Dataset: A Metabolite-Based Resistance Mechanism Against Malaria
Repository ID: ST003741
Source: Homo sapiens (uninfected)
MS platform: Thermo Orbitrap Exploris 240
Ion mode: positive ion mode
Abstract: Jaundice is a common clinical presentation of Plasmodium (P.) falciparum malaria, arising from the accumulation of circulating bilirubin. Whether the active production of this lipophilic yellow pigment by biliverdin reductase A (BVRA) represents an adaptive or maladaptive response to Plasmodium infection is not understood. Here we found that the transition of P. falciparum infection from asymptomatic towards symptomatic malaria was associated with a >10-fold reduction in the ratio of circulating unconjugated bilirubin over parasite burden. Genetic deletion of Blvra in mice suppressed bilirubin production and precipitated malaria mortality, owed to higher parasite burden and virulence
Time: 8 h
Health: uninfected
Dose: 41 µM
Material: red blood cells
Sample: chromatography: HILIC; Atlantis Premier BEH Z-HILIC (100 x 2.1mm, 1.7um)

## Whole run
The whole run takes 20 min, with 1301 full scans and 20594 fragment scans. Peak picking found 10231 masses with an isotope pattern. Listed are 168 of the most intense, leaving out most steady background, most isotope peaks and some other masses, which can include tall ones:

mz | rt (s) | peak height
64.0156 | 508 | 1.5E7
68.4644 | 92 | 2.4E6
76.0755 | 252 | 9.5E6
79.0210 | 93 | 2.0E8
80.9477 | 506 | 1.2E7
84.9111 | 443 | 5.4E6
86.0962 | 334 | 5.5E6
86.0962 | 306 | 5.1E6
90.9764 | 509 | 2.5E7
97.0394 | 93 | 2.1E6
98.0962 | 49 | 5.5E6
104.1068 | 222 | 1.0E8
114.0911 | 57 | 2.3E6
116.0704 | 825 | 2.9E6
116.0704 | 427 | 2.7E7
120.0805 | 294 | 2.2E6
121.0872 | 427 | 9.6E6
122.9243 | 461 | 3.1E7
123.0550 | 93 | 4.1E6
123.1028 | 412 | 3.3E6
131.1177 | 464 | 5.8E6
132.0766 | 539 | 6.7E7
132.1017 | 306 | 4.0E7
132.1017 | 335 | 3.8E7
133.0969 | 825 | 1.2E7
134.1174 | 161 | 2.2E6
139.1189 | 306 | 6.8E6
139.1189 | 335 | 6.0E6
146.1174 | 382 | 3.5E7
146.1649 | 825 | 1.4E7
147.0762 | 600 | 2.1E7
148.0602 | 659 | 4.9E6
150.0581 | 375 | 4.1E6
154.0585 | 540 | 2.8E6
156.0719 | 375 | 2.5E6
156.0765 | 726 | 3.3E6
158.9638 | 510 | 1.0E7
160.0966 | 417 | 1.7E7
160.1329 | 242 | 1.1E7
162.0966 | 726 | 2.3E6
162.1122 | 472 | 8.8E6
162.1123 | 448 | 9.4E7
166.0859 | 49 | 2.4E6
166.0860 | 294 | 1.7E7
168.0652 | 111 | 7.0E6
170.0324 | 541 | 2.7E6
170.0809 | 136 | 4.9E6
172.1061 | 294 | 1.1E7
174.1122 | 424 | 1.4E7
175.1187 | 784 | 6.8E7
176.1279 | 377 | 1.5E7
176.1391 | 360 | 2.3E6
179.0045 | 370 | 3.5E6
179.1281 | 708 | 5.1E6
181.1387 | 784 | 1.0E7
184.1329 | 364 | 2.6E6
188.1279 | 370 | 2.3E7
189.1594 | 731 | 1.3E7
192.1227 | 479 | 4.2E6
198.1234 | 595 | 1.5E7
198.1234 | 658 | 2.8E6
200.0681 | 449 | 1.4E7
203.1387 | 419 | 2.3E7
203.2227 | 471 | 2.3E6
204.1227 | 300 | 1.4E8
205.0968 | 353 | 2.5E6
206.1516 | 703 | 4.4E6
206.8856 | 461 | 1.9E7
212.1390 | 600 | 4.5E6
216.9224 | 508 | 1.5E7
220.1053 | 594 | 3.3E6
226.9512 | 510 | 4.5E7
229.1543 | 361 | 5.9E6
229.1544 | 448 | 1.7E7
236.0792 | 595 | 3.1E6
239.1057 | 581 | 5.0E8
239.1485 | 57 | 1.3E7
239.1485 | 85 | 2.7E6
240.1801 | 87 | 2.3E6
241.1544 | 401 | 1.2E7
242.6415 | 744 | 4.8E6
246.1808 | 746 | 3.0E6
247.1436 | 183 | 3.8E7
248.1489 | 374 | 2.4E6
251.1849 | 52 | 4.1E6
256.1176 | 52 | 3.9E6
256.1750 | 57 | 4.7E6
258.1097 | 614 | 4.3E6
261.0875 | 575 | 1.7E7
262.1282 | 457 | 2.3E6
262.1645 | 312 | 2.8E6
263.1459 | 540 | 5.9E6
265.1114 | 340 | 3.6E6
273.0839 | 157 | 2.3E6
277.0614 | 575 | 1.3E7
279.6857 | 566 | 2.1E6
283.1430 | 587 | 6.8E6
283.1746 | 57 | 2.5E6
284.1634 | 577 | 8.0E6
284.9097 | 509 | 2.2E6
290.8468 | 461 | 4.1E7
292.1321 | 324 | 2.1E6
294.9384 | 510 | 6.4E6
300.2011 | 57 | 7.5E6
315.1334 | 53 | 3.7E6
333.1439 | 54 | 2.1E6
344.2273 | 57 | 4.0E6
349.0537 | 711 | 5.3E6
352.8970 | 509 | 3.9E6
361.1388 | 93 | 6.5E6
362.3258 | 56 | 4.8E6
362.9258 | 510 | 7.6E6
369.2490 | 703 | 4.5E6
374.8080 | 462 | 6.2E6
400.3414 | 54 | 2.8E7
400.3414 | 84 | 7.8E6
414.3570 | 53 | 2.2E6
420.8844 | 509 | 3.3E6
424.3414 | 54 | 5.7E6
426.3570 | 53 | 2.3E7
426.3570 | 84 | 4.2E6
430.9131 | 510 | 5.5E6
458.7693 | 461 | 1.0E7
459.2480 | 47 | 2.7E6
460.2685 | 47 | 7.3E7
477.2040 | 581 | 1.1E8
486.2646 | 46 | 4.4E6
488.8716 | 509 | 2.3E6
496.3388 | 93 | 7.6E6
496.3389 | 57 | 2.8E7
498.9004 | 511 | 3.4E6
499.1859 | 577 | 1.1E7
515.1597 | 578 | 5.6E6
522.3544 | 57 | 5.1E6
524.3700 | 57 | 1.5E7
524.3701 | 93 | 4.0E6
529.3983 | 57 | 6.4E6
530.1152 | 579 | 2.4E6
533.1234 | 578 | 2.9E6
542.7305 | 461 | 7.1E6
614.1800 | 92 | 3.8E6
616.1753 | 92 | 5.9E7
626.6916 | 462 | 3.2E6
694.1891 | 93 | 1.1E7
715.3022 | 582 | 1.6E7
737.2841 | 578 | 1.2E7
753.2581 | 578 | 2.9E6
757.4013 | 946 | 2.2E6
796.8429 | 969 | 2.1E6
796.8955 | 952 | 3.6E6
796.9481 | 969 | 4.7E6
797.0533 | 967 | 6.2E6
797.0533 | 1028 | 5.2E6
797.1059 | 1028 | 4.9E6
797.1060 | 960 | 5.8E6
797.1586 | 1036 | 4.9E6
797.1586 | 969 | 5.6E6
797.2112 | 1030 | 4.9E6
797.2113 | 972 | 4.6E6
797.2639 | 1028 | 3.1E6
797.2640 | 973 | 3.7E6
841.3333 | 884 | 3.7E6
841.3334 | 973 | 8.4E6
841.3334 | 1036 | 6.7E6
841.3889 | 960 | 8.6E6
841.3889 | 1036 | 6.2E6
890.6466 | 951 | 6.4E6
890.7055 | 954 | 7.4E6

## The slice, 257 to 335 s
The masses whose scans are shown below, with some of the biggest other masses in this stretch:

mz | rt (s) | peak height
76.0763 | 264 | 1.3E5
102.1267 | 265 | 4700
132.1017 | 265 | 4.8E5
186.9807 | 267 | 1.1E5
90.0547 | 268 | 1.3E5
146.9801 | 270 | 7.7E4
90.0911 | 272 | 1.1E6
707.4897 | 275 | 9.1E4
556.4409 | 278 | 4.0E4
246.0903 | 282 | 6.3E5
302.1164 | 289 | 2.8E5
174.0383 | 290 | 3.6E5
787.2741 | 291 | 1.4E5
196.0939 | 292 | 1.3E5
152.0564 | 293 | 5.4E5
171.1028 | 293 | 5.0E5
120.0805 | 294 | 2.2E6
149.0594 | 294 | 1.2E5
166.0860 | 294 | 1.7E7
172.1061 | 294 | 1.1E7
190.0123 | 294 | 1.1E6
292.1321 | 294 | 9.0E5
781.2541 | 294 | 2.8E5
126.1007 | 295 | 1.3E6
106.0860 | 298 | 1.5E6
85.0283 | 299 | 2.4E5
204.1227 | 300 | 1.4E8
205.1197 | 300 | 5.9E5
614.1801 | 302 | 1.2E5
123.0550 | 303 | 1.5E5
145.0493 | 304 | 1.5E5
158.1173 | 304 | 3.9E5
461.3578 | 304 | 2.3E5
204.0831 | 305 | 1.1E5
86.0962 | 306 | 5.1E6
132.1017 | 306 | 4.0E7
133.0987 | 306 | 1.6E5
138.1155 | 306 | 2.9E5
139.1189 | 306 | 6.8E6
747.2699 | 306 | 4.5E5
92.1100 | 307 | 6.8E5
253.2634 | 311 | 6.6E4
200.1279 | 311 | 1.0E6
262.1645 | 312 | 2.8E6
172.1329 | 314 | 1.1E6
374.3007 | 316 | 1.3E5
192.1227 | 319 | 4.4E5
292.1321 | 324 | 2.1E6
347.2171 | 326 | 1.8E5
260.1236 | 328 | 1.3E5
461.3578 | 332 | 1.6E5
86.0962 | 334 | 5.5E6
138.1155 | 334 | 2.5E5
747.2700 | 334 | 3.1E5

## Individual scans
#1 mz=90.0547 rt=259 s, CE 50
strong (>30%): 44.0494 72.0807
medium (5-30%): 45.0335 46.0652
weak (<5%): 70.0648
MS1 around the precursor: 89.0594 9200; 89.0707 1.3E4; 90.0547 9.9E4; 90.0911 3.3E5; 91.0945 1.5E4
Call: Likely formula C3H7NO2 ([M+H]+, ion C3H8NO2+). The spectrum may be mixed.

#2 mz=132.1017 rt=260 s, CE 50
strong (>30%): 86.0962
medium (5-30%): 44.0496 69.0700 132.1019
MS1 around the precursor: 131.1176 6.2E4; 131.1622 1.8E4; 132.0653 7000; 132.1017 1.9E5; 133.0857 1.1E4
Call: [M+H]+ of C6H13NO2; probably Leucine, CC(C)CC(N)C(=O)O or a near isomer.
Annotated peaks: 44.0496 C2H6N+ (loss of C4H8O2); 69.0700 C5H9+ (loss of CH5NO2); 86.0962 C5H12N+ (loss of CH2O2); 132.1019 C6H14NO2+ precursor

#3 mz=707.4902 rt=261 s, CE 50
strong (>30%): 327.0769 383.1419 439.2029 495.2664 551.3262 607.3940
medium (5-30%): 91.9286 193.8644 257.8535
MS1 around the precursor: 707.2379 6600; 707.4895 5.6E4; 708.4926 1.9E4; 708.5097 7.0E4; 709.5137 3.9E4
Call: Tentative formulas, best first: C43H68N2O4P+, score 0.15.

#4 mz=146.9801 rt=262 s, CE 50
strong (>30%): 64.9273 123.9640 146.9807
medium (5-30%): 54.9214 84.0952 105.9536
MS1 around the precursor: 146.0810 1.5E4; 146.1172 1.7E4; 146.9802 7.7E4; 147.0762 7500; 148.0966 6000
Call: Likely inorganic or metal-containing ion.

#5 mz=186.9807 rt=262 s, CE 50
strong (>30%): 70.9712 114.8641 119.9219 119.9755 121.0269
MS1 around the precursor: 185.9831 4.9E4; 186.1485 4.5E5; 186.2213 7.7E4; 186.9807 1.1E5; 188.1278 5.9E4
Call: Likely inorganic or metal-containing ion. The spectrum may be mixed.

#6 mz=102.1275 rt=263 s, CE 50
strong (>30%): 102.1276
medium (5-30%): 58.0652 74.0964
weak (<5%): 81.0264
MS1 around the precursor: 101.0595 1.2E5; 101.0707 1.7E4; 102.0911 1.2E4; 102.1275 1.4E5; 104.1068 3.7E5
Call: [M+H]+ of C6H15N; best candidate, uncertain: Triethylamine, CCN(CC)CC.
Annotated peaks: 58.0652 C3H8N+ (loss of C3H8); 74.0964 C4H12N+ (loss of C2H4); 102.1276 C6H16N+ precursor
Ranked candidates for C6H15N [M+H]+: Triethylamine, CCN(CC)CC, p=0.65; hexylamine, CCCCCCN, p=0.06; not listed, p=0.29

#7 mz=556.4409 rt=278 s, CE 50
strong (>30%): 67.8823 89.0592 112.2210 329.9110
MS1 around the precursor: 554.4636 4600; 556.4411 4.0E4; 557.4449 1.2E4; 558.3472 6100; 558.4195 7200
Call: Ion formula probably C28H62NO9+. Much of the strong signal is not assigned to this ion.

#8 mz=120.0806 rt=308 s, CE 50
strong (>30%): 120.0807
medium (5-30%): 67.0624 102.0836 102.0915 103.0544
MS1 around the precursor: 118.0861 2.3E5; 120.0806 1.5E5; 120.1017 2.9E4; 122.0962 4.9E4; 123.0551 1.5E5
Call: Ion formula probably C8H10N+. May be an in-source fragment.

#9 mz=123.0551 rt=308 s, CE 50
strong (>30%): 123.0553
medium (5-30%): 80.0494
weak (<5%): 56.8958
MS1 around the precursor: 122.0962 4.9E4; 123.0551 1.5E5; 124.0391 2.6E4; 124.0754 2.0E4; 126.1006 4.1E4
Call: Likely formula C6H6N2O ([M+H]+, ion C6H7N2O+). This scan alone may not settle the call.
Annotated peaks: 80.0494 C5H6N+ (loss of HNCO); 123.0553 C6H7N2O+ precursor
Ranked candidates for C6H6N2O [M+H]+: Nicotinamide, NC(=O)c1cccnc1, p=0.39; Isonicotinamide, NC(=O)c1ccncc1, p=0.09; 4H-pyrrolo[1,2-e][1,2,5]oxadiazine, C1=NOc2cccn2C1, p=0.05; not listed, p=0.47

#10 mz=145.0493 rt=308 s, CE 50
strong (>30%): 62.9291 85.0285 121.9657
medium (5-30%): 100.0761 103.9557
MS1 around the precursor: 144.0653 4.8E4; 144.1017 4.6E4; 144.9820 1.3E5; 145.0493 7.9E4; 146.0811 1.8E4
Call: Composition C6H9O4+; not identified further. Much of the strong signal is not assigned to this ion. The spectrum may be mixed.

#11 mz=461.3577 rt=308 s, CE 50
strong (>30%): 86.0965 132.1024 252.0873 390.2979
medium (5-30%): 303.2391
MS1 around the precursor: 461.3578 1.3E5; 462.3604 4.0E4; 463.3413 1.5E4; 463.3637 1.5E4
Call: Ion formula probably C24H49N2O6+.
Annotated peaks: 86.0965 C5H12N+; 132.1024 C6H14NO2+

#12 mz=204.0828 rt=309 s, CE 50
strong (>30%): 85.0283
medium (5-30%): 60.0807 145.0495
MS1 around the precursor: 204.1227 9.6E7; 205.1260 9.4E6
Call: Small ions: 60.0807 C3H10N+. Tentative formulas, best first: C9H12F2NO2+, score 0.09. The spectrum may be mixed.

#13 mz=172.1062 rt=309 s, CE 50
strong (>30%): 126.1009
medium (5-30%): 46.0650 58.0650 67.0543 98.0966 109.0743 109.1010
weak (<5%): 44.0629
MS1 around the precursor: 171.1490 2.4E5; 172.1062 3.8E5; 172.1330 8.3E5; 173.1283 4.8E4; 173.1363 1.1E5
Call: Neutral losses: CH2O2 to 126.1009. Small ions: 67.0543 C5H7+, 58.0650 C3H8N+, 46.0650 C2H8N+. The spectrum may be mixed.

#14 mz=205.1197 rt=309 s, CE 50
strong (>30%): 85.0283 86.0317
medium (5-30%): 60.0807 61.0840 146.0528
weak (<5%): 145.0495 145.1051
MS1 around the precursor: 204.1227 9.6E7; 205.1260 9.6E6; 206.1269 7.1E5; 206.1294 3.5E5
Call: Small ions: 85.0283 C4H5O2+, 60.0807 C3H10N+. Commonly read as 85.0283 (the acylcarnitine marker), though other structures fit. The spectrum may be mixed.

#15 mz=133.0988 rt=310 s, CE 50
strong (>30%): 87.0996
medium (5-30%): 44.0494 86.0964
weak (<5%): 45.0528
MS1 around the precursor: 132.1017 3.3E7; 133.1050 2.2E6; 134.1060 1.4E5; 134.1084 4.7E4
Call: Small ions: 86.0964 C5H12N+, 44.0494 C2H6N+. Commonly read as 86.0964 (leucine or isoleucine immonium), though other structures fit. The spectrum may be mixed.

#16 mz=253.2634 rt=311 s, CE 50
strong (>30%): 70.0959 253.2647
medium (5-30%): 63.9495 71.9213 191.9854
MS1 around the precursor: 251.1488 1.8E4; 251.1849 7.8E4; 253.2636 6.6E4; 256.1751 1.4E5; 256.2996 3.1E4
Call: Ion formula probably C16H33N2+. This scan alone may not settle the call. Much of the strong signal is not assigned to this ion.

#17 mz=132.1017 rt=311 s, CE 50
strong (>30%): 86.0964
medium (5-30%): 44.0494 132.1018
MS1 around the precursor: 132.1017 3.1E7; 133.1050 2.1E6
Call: [M+H]+ of C6H13NO2; probably Leucine, CC(C)CC(N)C(=O)O or a near isomer. Likely class: Carboxylic acids and derivatives.
Annotated peaks: 44.0494 C2H6N+ (loss of C4H8O2); 86.0964 C5H12N+ (loss of CH2O2); 132.1018 C6H14NO2+ precursor
Ranked candidates for C6H13NO2 [M+H]+: Leucine, CC(C)CC(N)C(=O)O, p=0.41; not listed, p=0.59

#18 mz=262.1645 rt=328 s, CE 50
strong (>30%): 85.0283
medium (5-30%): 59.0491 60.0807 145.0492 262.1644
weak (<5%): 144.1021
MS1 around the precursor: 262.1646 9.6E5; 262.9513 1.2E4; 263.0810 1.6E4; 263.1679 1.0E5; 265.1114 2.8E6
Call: [M+H]+ of CAR 5:0;O, C12H23NO5 (rule-based lipid annotation).
Annotated peaks: 59.0491 C3H7O+; 60.0807 C3H10N+; 85.0283 C4H5O2+ (loss of C8H19NO3); 145.0492 C6H9O4+ (loss of C6H15NO); 262.1644 C12H24NO5+ precursor

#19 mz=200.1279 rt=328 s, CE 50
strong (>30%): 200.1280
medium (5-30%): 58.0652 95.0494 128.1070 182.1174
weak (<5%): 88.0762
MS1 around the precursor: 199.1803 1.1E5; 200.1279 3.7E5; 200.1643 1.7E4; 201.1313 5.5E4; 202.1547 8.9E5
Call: Composition C10H18NO3+; not identified further.
Annotated peaks: 58.0652 C3H8N+ (loss of C7H10O3); 88.0762 C4H10NO+ (loss of C6H8O2); 95.0494 C6H7O+ (loss of C4H11NO2); 128.1070 C7H14NO+ (loss of C3H4O2); 182.1174 C10H16NO2+ (loss of H2O); 200.1280 C10H18NO3+ precursor

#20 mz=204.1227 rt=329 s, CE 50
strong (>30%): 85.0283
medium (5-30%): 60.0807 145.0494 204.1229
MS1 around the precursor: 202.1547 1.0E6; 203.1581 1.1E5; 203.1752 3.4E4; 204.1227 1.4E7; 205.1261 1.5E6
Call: Putatively Acetylcarnitine (C9H17NO4, [M+H]+): CC(=O)OC(CC(=O)[O-])C[N+](C)(C)C In shorthand, CAR 2:0.
Annotated peaks: 60.0807 C3H10N+ protonated trimethylamine; 85.0283 C4H5O2+ acylcarnitine marker; 145.0494 C6H9O4+ (loss of C3H9N); 204.1229 C9H18NO4+ precursor

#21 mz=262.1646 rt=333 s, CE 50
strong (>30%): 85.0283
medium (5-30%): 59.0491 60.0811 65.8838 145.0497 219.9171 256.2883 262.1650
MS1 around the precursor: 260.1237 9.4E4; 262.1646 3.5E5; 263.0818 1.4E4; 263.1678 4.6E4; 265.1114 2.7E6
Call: Lipid: CAR 5:0;O (C12H23NO5, [M+H]+).
Annotated peaks: 59.0491 C3H7O+; 60.0811 C3H10N+; 85.0283 C4H5O2+ (loss of C8H19NO3); 145.0497 C6H9O4+ (loss of C6H15NO); 262.1650 C12H24NO5+ precursor

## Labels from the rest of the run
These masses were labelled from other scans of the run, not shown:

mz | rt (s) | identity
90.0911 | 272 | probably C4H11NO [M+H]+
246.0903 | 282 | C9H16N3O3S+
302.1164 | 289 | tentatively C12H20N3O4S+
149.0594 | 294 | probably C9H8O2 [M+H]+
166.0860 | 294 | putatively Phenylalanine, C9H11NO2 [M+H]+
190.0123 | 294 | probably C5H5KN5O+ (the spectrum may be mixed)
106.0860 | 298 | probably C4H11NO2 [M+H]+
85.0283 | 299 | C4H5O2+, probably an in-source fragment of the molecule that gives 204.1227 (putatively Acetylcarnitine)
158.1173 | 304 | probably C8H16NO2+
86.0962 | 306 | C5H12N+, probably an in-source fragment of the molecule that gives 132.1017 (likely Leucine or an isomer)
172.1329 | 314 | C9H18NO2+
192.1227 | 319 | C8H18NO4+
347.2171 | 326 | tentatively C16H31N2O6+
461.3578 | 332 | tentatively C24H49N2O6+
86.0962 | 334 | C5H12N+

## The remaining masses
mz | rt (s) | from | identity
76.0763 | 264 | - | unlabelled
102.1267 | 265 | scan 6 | tentatively Triethylamine, C6H15N [M+H]+, usually a lab contaminant
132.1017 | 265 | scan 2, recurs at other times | likely Leucine or an isomer, C6H13NO2 [M+H]+ (perhaps background, or a peak's tail)
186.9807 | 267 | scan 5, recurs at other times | probably an inorganic or metal-containing ion (perhaps background, or a peak's tail)
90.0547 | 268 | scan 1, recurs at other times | probably C3H7NO2 [M+H]+ (the spectrum may be mixed) (perhaps background, or a peak's tail)
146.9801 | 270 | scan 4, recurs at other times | probably an inorganic or metal-containing ion (perhaps background, or a peak's tail)
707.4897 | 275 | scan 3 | unlabelled
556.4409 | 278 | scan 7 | tentatively C28H62NO9+ (the spectrum may be mixed)
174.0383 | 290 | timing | probably [M+Na]+ of the molecule that gives 190.0123 (C5H5N5O)
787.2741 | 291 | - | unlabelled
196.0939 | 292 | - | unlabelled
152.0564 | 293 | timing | probably [M+H]+ of the molecule that gives 190.0123 (C5H5N5O)
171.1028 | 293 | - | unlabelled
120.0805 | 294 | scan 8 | tentatively C8H10N+
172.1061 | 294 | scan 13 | unlabelled
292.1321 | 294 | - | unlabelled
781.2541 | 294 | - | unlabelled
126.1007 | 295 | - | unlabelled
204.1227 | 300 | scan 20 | putatively Acetylcarnitine, C9H17NO4 [M+H]+
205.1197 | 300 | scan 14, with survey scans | probably an isotope peak of 204.1227
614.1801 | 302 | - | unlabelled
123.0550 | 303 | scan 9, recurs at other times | probably C6H6N2O [M+H]+ (perhaps background, or a peak's tail)
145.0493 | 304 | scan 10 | probably C6H9O4+ (the spectrum may be mixed)
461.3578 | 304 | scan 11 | tentatively C24H49N2O6+
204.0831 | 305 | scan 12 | unlabelled
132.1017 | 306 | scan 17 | likely Leucine or an isomer, C6H13NO2 [M+H]+
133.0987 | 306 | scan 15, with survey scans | probably an isotope peak of 132.1017
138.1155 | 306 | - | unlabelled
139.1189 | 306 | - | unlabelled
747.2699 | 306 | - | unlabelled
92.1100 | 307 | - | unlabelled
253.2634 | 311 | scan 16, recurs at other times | tentatively C16H33N2+ (the spectrum may be mixed) (perhaps background, or a peak's tail)
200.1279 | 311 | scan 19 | C10H18NO3+
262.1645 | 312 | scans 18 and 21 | CAR 5:0;O, C12H23NO5 [M+H]+
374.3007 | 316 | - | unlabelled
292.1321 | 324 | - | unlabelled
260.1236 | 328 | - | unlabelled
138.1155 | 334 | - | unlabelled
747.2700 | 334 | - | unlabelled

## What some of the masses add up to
- At 294 s, 3 masses probably come from one molecule, C5H5N5O: 190.0123 [M+K]+, 152.0564 [M+H]+ and 174.0383 [M+Na]+.
- At 300 s, 2 masses probably come from one molecule, putatively Acetylcarnitine (C9H17NO4): 204.1227 [M+H]+ and 85.0283 fragment.
- At 306 s, 2 masses probably come from one molecule, likely Leucine or an isomer (C6H13NO2): 132.1017 [M+H]+ and 86.0962 fragment.